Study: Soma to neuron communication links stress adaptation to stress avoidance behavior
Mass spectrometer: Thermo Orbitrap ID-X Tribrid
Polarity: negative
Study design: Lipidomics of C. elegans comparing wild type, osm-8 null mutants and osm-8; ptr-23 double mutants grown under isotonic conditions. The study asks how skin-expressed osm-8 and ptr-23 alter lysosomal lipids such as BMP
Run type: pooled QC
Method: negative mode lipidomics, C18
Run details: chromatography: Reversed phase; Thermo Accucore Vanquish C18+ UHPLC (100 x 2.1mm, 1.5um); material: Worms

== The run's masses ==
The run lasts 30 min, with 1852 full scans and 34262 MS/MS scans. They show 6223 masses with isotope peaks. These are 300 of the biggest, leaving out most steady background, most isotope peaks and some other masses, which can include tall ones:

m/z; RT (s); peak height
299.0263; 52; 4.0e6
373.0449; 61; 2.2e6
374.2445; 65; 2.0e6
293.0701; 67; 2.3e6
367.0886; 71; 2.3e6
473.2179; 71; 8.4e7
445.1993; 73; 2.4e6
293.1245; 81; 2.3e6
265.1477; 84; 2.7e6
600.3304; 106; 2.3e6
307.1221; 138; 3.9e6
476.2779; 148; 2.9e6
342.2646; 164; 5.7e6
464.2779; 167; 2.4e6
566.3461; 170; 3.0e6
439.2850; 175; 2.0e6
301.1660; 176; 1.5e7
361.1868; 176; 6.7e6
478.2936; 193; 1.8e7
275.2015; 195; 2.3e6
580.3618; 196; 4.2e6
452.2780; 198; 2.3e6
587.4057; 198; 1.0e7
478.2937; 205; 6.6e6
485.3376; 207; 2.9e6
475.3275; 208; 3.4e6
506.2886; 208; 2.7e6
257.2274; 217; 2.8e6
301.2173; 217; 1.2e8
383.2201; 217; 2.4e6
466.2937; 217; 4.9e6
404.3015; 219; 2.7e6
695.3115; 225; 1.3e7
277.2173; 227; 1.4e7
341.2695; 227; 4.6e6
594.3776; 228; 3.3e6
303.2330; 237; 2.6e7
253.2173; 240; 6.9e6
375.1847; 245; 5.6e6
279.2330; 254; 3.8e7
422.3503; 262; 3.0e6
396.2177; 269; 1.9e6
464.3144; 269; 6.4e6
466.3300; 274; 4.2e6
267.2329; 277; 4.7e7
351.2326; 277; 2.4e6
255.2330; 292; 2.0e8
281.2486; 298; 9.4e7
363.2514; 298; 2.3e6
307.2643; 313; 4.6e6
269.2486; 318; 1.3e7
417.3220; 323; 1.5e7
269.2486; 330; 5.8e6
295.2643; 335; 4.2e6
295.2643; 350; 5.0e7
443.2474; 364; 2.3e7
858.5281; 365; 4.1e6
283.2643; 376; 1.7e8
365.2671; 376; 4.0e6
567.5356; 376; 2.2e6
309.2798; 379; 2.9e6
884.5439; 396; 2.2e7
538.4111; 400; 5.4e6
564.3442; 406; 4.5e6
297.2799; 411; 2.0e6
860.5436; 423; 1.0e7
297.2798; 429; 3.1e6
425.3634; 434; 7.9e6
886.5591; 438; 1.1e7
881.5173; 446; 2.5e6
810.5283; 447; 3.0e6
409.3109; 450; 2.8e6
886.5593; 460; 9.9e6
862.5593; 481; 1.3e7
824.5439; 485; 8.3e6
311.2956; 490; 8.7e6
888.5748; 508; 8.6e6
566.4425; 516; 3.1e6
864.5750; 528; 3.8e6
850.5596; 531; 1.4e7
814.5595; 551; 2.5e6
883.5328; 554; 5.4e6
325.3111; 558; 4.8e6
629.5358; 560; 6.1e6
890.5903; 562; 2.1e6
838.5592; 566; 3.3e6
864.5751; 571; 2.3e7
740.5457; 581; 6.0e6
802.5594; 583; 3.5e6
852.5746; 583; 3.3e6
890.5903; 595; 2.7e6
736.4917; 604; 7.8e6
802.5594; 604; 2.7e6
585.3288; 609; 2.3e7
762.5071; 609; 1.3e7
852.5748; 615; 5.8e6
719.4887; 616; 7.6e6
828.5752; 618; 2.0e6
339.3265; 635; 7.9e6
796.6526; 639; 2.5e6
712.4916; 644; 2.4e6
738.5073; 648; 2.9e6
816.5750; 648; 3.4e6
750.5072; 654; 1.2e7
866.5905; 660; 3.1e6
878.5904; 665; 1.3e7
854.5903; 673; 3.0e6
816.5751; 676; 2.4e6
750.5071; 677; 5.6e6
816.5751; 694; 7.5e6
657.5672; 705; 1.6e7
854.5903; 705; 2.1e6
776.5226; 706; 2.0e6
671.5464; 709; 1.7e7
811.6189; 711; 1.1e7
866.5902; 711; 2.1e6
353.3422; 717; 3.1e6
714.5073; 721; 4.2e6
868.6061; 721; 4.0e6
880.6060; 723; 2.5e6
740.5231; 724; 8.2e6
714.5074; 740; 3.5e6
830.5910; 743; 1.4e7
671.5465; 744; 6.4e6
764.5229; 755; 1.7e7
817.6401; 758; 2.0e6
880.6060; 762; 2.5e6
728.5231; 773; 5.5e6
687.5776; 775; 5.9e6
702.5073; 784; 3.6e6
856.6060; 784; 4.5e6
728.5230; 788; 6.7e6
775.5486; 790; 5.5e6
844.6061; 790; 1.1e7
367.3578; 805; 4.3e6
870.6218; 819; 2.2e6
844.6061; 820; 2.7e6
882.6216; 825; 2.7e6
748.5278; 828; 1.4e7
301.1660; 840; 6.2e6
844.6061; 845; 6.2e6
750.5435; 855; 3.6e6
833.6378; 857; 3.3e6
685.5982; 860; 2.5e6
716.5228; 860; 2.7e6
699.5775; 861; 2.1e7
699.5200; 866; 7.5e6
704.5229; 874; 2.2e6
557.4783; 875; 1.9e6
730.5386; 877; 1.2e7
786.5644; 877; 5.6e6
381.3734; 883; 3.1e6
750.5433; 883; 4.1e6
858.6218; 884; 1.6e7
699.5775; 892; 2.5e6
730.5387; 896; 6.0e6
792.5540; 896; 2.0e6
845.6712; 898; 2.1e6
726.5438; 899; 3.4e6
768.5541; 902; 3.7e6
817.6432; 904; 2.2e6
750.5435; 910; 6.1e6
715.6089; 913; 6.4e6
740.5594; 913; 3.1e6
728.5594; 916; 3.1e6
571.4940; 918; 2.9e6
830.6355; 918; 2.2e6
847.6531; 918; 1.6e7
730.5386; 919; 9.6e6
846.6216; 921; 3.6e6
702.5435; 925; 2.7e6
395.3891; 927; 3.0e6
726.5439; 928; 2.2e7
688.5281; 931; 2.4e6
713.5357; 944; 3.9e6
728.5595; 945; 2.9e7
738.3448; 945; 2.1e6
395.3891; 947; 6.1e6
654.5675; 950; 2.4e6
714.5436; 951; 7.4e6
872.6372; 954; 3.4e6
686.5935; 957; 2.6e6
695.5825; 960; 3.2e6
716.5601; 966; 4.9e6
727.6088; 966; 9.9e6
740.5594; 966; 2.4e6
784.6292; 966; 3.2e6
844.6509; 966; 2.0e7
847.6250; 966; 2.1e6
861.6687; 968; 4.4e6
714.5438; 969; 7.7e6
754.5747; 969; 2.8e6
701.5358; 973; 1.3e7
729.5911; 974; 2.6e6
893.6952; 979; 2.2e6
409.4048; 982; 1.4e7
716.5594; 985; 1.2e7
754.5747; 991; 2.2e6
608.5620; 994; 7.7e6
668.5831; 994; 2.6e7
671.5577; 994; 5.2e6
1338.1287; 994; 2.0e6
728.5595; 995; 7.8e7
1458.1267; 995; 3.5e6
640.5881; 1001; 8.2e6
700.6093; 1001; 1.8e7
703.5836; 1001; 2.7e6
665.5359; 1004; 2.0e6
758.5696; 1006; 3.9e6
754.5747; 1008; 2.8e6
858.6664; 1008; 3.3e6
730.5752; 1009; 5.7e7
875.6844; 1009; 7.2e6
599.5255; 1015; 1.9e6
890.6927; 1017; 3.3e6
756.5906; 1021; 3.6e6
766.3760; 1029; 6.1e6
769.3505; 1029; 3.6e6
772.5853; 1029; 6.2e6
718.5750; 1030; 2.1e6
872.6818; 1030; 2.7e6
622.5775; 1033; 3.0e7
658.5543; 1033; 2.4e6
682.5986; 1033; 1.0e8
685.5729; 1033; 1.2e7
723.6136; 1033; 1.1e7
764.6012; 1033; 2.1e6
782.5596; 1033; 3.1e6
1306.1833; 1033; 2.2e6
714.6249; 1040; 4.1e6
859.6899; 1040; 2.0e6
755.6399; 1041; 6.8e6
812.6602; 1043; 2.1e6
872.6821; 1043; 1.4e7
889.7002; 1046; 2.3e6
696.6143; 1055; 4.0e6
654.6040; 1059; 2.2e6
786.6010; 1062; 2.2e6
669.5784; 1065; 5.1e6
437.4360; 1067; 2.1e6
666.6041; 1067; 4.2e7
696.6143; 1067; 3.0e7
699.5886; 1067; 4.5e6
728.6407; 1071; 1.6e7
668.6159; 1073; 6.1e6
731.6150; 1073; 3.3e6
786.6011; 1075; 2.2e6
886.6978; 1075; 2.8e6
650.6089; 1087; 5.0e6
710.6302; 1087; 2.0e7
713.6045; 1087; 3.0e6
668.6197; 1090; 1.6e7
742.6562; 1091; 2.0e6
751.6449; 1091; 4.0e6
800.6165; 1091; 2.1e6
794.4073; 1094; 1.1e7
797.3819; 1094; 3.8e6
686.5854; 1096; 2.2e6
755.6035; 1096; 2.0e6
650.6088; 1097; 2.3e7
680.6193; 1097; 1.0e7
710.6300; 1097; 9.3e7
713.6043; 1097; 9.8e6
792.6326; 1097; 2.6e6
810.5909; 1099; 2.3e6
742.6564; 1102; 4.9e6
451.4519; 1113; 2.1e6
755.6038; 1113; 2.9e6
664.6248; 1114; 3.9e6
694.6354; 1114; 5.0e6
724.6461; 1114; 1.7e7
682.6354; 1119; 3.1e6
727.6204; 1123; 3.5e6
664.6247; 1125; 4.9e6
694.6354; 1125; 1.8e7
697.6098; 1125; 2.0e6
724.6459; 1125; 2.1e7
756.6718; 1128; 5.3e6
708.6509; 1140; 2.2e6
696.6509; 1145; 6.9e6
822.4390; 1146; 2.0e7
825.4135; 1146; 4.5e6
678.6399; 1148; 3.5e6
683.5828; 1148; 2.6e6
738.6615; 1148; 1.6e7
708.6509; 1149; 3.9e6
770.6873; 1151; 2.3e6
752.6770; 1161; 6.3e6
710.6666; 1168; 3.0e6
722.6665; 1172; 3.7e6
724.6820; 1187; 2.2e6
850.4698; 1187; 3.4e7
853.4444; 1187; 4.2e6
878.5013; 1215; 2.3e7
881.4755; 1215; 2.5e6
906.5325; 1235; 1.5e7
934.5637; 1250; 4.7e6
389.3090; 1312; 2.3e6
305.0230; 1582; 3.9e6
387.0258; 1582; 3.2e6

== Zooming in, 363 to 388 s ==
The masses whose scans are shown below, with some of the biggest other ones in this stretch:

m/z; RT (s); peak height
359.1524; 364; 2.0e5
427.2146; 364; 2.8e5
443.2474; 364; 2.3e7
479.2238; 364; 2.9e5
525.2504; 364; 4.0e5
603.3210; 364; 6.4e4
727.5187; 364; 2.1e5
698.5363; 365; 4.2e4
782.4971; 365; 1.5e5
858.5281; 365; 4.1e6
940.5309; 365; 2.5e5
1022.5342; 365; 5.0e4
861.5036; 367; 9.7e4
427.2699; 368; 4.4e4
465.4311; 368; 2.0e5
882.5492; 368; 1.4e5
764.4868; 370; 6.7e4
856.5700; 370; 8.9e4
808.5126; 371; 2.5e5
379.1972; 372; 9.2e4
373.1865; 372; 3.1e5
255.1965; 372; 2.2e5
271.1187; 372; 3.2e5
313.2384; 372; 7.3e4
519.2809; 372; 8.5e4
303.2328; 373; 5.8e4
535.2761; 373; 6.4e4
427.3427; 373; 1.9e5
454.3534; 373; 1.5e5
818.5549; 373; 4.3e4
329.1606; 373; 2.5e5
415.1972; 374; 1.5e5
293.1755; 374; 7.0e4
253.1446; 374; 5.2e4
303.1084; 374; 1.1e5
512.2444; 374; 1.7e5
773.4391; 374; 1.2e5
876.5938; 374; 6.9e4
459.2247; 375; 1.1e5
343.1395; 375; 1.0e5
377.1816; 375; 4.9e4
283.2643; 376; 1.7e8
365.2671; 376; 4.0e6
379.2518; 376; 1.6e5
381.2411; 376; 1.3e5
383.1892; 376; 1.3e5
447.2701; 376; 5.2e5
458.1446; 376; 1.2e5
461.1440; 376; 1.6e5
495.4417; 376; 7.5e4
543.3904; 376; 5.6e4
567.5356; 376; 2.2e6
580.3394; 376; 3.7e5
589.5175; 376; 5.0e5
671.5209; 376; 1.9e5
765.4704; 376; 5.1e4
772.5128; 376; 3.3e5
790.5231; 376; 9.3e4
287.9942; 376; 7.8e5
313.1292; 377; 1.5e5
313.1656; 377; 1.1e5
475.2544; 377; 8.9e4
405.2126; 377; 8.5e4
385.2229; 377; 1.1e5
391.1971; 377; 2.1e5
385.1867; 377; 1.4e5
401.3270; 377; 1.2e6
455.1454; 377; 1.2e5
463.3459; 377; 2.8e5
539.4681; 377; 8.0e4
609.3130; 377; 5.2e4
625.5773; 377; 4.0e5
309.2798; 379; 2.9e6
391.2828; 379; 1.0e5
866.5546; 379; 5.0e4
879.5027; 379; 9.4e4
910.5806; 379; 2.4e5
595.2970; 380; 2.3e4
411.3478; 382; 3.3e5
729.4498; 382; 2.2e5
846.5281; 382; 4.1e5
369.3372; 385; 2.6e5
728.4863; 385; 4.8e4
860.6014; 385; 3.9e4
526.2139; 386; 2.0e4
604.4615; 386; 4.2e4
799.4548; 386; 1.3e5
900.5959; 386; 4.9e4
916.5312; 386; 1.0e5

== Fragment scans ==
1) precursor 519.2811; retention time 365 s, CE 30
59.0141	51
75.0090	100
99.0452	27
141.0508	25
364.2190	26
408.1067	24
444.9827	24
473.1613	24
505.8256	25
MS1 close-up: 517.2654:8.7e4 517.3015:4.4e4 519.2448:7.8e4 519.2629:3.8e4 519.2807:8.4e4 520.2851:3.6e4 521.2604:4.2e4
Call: Ion formula probably C25H43O11-. This scan alone may not settle the call. The spectrum may be mixed.
Fragment ions: 59.0141: C2H3O2- | 75.0090: C2H3O3- | 99.0452: C5H7O2-

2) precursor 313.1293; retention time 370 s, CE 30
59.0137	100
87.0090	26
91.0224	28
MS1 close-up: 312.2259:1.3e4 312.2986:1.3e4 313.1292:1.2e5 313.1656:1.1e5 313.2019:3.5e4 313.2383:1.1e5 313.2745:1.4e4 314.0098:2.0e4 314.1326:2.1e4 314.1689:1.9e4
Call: Ion formula C15H21O7-; adduct and structure open. This scan alone may not settle the call. The spectrum may be mixed.
Fragment ions: 59.0137: C2H3O2- | 87.0090: C3H3O3-

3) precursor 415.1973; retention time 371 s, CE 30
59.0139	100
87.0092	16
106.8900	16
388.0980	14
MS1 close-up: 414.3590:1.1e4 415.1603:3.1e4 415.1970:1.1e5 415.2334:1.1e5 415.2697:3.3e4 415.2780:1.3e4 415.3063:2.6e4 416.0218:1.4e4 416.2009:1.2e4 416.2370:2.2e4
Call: Ion formula C20H31O9-; adduct and structure open. This scan alone may not settle the call. The spectrum may be mixed.
Fragment ions: 59.0139: C2H3O2- | 87.0092: C3H3O3-

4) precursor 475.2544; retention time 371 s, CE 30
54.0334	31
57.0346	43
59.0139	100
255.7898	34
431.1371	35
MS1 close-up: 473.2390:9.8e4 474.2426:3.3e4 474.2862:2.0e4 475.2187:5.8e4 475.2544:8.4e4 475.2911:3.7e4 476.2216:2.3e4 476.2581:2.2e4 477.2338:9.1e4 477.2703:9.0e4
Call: Ion formula probably C23H39O10-. The spectrum may be mixed.
Fragment ions: 57.0346: C3H5O- | 59.0139: C2H3O2-

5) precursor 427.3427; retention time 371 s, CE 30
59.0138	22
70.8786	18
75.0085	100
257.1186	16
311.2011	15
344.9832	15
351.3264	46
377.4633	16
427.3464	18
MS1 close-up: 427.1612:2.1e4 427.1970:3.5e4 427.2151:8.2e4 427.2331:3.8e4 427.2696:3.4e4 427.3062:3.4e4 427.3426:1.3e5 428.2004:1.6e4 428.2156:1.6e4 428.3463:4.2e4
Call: Ion formula C25H47O5-; adduct and structure open. Another ion of the same compound would help confirm this.
Fragment ions: 59.0138: C2H3O2- | 75.0085: C2H3O3- | 351.3264: C23H43O2- | 427.3464: precursor

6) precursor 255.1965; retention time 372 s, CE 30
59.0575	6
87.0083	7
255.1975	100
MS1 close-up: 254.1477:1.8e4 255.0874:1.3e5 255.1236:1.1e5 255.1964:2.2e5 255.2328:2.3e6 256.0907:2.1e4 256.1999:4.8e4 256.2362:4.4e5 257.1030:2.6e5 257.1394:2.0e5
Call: Ion formula probably C15H27O3-. This scan alone may not settle the call. The spectrum may be mixed.
Fragment ions: 87.0083: C3H3O3- | 255.1975: precursor
Candidates for C15H28O3 [M-H]-, with the chance of each: CC1CCC(CCCC(C)(O)CC(=O)O)C1(C)C (13%) | other (87%)

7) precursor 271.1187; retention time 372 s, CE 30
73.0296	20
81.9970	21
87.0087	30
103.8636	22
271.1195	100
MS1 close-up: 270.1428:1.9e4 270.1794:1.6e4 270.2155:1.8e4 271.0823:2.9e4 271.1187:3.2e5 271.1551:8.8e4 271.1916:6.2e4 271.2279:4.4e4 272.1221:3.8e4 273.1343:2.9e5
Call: Ion formula C13H19O6-; adduct and structure open. This scan alone may not settle the call.
Fragment ions: 73.0296: C3H5O2- | 87.0087: C3H3O3- | 271.1195: precursor

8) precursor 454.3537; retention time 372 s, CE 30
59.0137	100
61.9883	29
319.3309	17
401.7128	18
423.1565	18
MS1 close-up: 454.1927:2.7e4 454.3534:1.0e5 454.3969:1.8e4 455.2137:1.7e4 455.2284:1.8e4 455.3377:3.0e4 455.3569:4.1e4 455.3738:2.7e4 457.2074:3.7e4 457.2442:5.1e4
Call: Ion formula probably C26H48NO5-. This scan alone may not settle the call.
Fragment ions: 59.0137: C2H3O2-

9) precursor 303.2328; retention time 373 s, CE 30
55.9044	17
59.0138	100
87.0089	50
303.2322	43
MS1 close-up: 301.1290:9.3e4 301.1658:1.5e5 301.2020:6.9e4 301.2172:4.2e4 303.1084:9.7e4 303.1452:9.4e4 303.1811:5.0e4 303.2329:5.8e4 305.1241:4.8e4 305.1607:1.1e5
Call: C20H31O2-; most likely C20H32O2 as [M-H]-. No structure assigned. This scan alone may not settle the call. The spectrum may be mixed.
Fragment ions: 59.0138: C2H3O2- | 303.2322: precursor

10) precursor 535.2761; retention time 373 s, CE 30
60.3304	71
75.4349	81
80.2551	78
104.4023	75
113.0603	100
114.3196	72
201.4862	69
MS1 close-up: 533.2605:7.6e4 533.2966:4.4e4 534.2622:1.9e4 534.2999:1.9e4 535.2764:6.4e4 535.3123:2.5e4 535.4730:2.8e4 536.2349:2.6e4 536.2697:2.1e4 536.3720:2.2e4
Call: Ion formula probably C25H43O12-. Another ion of the same compound would help confirm this. Some main peaks are unassigned, so the spectrum may be mixed.

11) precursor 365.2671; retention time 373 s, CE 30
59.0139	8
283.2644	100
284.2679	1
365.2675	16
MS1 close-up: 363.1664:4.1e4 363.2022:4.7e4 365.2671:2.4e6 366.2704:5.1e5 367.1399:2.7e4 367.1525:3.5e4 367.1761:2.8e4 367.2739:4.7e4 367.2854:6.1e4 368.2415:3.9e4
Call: Ion formula probably C20H38NaO4-. Another ion of the same compound would help confirm this.
Fragment ions: 59.0139: C2H3O2- | 283.2644: C18H35O2- | 365.2675: precursor

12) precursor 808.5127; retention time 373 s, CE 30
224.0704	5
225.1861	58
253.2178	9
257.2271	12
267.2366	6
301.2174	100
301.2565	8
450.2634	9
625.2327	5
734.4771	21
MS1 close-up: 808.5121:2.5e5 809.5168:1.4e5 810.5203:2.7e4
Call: [M+CH3COO]- of PC 14:1_20:5, C42H72NO8P (rule-based lipid annotation).
Fragment ions: 225.1861: C14H25O2- | 253.2178: C16H29O2- | 257.2271: C19H29- | 301.2174: C20H29O2- | 450.2634: C21H41NO7P- | 734.4771: C41H69NO8P-

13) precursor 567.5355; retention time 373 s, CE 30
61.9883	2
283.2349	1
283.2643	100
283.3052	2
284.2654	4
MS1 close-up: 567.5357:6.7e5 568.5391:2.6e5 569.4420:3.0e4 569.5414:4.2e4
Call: Ion formula C36H71O4-; adduct and structure open.
Fragment ions: 283.2643: C18H35O2-

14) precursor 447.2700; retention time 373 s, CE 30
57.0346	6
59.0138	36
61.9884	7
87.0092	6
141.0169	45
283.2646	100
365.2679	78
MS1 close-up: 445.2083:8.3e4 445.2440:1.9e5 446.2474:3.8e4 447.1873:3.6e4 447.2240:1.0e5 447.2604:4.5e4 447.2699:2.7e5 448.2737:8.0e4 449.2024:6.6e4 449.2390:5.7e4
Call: Unassigned.

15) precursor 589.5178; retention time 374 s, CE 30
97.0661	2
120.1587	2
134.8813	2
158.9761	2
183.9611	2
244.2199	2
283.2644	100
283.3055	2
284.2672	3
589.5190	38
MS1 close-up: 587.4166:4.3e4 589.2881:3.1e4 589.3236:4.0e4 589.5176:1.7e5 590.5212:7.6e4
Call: Ion formula C36H70NaO4-; adduct and structure open. Another ion of the same compound would help confirm this.
Fragment ions: 283.2644: C18H35O2- | 589.5190: precursor

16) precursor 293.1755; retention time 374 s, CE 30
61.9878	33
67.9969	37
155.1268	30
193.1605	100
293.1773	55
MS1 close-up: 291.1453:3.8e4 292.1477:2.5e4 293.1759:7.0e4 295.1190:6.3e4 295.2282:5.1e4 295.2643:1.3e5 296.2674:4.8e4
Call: Ion formula C17H25O4-; adduct and structure open.
Fragment ions: 193.1605: C13H21O- | 293.1773: precursor

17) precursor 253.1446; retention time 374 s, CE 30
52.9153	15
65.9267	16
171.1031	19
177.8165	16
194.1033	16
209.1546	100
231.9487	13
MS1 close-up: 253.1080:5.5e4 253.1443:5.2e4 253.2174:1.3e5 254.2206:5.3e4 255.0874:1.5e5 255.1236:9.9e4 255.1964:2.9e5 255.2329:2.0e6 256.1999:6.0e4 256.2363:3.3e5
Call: C14H21O4-; most likely C14H22O4 as [M-H]-. No structure assigned. The spectrum may be mixed.
Fragment ions: 171.1031: C9H15O3- | 209.1546: C13H21O2-
Candidates for C14H22O4 [M-H]-, with the chance of each: C=C1C(=O)OC(CCCCCCCC)C1C(=O)O (29%) | 4-methyl-2-octyl-5-oxo-2H-furan-3-carboxylic acid, CCCCCCCCC1OC(=O)C(C)=C1C(=O)O (3%) | other (68%)

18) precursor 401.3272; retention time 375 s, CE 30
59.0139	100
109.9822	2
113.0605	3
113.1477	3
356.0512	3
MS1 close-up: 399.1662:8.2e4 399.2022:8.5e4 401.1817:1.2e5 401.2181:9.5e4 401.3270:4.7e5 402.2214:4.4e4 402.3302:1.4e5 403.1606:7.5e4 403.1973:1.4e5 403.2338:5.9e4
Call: Ion formula probably C23H45O5-.
Fragment ions: 59.0139: C2H3O2-

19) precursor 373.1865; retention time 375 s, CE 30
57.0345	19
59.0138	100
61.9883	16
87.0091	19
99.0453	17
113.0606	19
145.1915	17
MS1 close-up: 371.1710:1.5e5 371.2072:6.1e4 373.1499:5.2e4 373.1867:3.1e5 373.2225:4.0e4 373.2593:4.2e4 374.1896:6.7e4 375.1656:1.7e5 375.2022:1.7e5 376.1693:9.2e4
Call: Ion formula C18H29O8-; adduct and structure open.
Fragment ions: 57.0345: C3H5O- | 59.0138: C2H3O2- | 87.0091: C3H3O3- | 99.0453: C5H7O2- | 113.0606: C6H9O2-

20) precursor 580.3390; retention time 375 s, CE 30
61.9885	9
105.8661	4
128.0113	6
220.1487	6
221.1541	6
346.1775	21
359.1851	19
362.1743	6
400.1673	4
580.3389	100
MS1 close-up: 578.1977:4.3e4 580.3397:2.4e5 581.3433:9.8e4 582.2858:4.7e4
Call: Ion formula probably C33H46N3O6-.
Fragment ions: 128.0113: C5H4O4-• | 221.1541: C14H21O2- | 346.1775: C18H24N3O4- | 359.1851: C19H25N3O4-• | 362.1743: C20H26O6-• | 580.3389: precursor

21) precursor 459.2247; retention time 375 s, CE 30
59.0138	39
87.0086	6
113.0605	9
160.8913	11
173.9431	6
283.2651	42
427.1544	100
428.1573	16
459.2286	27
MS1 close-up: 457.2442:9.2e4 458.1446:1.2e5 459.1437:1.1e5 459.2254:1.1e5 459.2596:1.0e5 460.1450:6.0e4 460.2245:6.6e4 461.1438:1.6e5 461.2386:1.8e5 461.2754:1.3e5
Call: Unknown. The spectrum may be mixed.

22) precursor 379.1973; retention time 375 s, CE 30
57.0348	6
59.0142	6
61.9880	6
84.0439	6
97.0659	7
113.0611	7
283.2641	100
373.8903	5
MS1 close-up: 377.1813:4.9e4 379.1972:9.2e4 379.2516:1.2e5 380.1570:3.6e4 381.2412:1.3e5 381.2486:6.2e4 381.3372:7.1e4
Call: Unknown. The spectrum may be mixed.

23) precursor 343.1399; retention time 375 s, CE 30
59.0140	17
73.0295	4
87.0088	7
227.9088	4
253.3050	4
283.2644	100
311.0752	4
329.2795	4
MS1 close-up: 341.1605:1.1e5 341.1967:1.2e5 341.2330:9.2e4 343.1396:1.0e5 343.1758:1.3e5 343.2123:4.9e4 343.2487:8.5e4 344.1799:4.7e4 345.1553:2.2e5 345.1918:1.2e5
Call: Ion formula probably C16H23O8-. This scan alone may not settle the call. Some main peaks are unassigned, so the spectrum may be mixed. The spectrum may be mixed.

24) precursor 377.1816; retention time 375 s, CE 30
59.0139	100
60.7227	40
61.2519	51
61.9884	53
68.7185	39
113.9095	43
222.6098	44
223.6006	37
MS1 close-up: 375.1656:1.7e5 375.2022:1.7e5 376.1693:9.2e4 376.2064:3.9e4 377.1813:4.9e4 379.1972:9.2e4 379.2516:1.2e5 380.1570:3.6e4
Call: Ion formula probably C17H29O9-. This scan alone may not settle the call. Some main peaks are unassigned, so the spectrum may be mixed.

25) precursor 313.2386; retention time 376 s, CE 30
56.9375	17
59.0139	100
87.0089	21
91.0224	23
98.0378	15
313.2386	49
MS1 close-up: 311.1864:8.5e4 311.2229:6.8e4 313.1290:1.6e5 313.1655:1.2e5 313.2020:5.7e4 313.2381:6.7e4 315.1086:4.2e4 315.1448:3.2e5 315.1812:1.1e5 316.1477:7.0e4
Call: Ion formula C18H33O4-; adduct and structure open. This scan alone may not settle the call. The spectrum may be mixed.
Fragment ions: 59.0139: C2H3O2- | 87.0089: C3H3O3- | 313.2386: precursor

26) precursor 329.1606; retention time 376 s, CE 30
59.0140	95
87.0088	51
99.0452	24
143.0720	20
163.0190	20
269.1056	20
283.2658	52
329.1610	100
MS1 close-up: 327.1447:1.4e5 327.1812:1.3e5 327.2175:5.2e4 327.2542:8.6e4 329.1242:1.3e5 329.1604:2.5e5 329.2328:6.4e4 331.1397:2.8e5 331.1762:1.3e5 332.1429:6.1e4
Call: Ion formula probably C16H25O7-. This scan alone may not settle the call.
Fragment ions: 59.0140: C2H3O2- | 87.0088: C3H3O3- | 99.0452: C5H7O2- | 143.0720: C7H11O3- | 329.1610: precursor

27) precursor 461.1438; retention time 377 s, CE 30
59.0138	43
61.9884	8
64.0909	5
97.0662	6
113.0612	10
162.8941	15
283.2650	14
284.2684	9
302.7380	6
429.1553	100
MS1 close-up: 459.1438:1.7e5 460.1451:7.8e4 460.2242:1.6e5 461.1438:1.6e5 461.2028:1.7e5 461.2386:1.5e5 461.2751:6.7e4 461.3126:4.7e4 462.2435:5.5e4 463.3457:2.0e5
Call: Ranked ion formulas (unconfirmed): C23H25O10- 0.21; C17H26N4O9P- 0.20. The spectrum may be mixed.

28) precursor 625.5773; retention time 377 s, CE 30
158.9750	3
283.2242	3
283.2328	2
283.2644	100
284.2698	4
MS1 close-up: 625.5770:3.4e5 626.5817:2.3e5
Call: Ion formula probably C39H77O5-. This scan alone may not settle the call.
Fragment ions: 283.2644: C18H35O2-

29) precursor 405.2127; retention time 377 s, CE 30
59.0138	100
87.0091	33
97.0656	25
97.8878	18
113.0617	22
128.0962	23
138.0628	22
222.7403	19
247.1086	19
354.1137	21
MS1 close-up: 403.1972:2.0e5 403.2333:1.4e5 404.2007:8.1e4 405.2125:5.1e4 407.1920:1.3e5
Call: Ion formula probably C19H33O9-.
Fragment ions: 59.0138: C2H3O2- | 87.0091: C3H3O3- | 97.0656: C6H9O- | 113.0617: C6H9O2-

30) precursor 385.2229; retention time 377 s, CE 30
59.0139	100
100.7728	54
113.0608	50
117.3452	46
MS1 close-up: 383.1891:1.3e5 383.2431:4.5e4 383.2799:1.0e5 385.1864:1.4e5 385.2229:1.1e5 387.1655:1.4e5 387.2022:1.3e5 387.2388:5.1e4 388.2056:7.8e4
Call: Ion formula probably C20H33O7-. The spectrum may be mixed.
Fragment ions: 59.0139: C2H3O2- | 113.0608: C6H9O2-

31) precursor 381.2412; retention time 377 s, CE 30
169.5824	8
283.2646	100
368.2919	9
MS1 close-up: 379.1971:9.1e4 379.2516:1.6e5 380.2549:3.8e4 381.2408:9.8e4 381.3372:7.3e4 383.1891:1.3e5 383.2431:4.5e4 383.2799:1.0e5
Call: Ion formula probably C18H38O6P-. This scan alone may not settle the call.
Fragment ions: 283.2646: C18H35O2-

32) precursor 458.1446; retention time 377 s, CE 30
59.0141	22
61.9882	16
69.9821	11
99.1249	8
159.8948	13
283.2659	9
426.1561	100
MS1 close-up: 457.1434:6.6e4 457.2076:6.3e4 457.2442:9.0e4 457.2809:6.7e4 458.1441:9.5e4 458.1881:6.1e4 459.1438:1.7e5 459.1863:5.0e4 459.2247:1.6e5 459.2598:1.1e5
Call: No confident match or formula.

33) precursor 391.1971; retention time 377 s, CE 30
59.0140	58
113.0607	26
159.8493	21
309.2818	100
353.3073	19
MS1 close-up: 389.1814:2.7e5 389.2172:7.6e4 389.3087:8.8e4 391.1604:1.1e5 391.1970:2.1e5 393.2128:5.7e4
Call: Ion formula probably C18H31O9-. This scan alone may not settle the call. Some main peaks are unassigned, so the spectrum may be mixed.

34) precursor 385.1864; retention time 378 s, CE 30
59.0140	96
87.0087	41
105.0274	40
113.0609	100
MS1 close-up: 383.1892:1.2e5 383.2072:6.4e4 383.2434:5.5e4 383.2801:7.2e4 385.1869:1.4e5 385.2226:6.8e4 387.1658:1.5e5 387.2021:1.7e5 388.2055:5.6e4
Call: Ion formula C19H29O8-; adduct and structure open.
Fragment ions: 59.0140: C2H3O2- | 87.0087: C3H3O3- | 113.0609: C6H9O2-

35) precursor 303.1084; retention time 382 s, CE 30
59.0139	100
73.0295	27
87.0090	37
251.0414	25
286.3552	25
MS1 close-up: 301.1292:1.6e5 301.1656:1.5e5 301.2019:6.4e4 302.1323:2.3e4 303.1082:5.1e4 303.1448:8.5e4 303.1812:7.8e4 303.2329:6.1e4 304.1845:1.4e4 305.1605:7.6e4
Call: Ion formula C13H19O8-; adduct and structure open.
Fragment ions: 59.0139: C2H3O2- | 73.0295: C3H5O2- | 87.0090: C3H3O3-

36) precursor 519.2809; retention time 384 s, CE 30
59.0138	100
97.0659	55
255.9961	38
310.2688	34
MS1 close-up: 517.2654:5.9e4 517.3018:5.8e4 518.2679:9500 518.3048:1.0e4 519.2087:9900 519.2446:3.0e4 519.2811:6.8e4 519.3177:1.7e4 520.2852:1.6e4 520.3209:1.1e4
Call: Ion formula probably C25H43O11-. Another ion of the same compound would help confirm this.
Fragment ions: 59.0138: C2H3O2- | 97.0659: C6H9O-

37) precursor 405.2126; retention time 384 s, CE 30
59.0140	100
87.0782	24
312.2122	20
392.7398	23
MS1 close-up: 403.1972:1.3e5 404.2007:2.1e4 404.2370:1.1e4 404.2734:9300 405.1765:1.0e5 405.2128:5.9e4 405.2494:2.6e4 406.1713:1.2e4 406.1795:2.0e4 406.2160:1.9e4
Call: Ion formula probably C19H33O9-. The spectrum may be mixed.
Fragment ions: 59.0140: C2H3O2-

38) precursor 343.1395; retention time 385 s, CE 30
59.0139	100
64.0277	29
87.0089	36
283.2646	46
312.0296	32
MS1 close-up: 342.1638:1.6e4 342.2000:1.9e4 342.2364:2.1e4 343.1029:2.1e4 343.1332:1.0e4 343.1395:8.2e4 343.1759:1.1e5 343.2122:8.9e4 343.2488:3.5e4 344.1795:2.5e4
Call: Ion formula probably C16H23O8-. The spectrum may be mixed.
Fragment ions: 59.0139: C2H3O2- | 87.0089: C3H3O3-

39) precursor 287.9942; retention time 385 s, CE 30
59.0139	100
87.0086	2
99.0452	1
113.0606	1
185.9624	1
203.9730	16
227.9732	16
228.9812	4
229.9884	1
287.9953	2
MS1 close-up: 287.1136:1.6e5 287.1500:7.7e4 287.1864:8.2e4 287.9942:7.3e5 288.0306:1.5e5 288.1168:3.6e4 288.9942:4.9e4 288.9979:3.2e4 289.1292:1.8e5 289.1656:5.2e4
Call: Ranked ion formulas (unconfirmed): C8H8N3O5P2- 0.65; C6H11NO8PS- 0.17. Top candidate: [M-H]- of C8H9N3O5P2. If C8H8N3O5P2-: fragments: 227.9732 C6H4N3O3P2-, 203.9730 C4H4N3O3P2-, 59.0139 C2H3O2-. Precursor loses C2H4O2 to 227.9732.

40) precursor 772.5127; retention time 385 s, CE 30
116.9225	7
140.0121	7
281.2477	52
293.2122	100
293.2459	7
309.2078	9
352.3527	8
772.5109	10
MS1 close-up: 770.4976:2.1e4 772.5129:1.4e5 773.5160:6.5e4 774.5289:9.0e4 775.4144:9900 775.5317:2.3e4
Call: A weak lead: PS 35:2, C41H76NO10P, [M-H]-.
Fragment ions: 140.0121: C2H7NO4P- | 281.2477: C18H33O2- | 293.2122: C18H29O3- | 309.2078: C18H29O4- | 772.5109: precursor

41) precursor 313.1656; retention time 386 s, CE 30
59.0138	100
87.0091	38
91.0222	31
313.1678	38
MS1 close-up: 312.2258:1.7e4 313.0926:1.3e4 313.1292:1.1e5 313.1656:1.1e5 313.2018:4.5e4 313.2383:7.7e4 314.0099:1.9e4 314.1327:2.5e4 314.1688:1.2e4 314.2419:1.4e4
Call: Ion formula C16H25O6-; adduct and structure open. This scan alone may not settle the call. The spectrum may be mixed.
Fragment ions: 59.0138: C2H3O2- | 87.0091: C3H3O3- | 313.1678: precursor

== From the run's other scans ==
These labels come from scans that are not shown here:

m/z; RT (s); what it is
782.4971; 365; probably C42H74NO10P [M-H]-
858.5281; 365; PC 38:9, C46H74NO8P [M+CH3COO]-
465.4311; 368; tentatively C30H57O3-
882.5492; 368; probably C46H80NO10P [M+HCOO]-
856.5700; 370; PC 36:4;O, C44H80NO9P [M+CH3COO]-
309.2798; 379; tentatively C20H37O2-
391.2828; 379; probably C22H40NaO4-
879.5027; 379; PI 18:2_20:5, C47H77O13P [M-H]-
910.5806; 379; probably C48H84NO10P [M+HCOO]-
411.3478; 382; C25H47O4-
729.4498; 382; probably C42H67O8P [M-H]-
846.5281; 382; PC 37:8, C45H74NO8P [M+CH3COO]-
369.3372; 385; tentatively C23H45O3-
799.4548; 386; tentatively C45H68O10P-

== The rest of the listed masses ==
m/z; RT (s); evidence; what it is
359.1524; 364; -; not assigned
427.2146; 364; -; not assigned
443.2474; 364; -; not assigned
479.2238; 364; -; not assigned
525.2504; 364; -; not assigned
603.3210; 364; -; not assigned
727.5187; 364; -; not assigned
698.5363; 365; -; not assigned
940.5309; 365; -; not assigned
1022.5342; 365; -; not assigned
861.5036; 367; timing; probably [M+NO3]- of the molecule that gives 858.5281 (PC 38:9)
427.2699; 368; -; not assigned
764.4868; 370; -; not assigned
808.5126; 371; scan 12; PC 14:1_20:5, C42H72NO8P [M+CH3COO]-
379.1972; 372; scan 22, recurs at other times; not assigned (perhaps background, or a peak's tail)
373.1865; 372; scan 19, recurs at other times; C18H29O8- (perhaps background, or a peak's tail)
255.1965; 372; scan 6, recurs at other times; tentatively C15H27O3- (the spectrum may be mixed) (perhaps background, or a peak's tail)
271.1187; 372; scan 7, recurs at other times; probably C13H19O6- (perhaps background, or a peak's tail)
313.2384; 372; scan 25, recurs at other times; probably C18H33O4- (the spectrum may be mixed) (perhaps background, or a peak's tail)
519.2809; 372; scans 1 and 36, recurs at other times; tentatively C25H43O11- (the spectrum may be mixed) (perhaps background, or a peak's tail)
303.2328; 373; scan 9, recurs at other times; probably C20H32O2 [M-H]- (the spectrum may be mixed) (perhaps background, or a peak's tail)
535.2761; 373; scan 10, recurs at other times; tentatively C25H43O12- (the spectrum may be mixed) (perhaps background, or a peak's tail)
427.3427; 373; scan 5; probably C25H47O5-
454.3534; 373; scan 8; tentatively C26H48NO5-
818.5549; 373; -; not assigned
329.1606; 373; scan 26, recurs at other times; tentatively C16H25O7- (perhaps background, or a peak's tail)
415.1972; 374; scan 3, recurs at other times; probably C20H31O9- (the spectrum may be mixed) (perhaps background, or a peak's tail)
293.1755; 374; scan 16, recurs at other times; C17H25O4- (perhaps background, or a peak's tail)
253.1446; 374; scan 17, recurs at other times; probably C14H22O4 [M-H]- (the spectrum may be mixed) (perhaps background, or a peak's tail)
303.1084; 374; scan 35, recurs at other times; C13H19O8- (perhaps background, or a peak's tail)
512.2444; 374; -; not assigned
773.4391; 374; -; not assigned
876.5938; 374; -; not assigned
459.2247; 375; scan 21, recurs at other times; not assigned (perhaps background, or a peak's tail)
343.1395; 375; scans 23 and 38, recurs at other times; tentatively C16H23O8- (the spectrum may be mixed) (perhaps background, or a peak's tail)
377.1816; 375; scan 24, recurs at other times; tentatively C17H29O9- (the spectrum may be mixed) (perhaps background, or a peak's tail)
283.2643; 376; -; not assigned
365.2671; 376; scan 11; tentatively C20H38NaO4-
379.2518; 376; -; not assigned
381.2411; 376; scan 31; tentatively C18H38O6P-
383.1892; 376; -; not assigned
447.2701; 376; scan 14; not assigned
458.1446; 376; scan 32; not assigned
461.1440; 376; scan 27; not assigned
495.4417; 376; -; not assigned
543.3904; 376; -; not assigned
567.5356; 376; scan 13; C36H71O4-
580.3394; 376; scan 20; tentatively C33H46N3O6-
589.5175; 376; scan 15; probably C36H70NaO4-
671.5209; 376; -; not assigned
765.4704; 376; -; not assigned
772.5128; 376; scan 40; tentatively PS 35:2, C41H76NO10P [M-H]-
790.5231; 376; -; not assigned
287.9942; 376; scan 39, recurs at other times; not assigned (perhaps background, or a peak's tail)
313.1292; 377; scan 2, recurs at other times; probably C15H21O7- (the spectrum may be mixed) (perhaps background, or a peak's tail)
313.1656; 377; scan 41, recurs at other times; probably C16H25O6- (the spectrum may be mixed) (perhaps background, or a peak's tail)
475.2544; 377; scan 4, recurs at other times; tentatively C23H39O10- (the spectrum may be mixed) (perhaps background, or a peak's tail)
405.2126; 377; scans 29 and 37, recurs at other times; tentatively C19H33O9- (perhaps background, or a peak's tail)
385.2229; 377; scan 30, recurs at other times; tentatively C20H33O7- (the spectrum may be mixed) (perhaps background, or a peak's tail)
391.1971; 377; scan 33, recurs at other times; tentatively C18H31O9- (the spectrum may be mixed) (perhaps background, or a peak's tail)
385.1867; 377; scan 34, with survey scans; probably an isotope peak of 383.1892, and not the ion that its scan alone suggests
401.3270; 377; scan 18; tentatively C23H45O5-
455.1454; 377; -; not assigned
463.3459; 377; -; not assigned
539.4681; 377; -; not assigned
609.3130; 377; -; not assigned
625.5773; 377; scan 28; tentatively C39H77O5-
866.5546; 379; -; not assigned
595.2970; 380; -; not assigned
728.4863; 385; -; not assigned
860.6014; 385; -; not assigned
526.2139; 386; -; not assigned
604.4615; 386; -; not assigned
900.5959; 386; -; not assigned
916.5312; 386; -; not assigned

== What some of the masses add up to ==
- At 365 s, 2 masses probably come from one molecule, PC 38:9 (C46H74NO8P): 858.5281 [M+CH3COO]- and 861.5036 [M+NO3]-.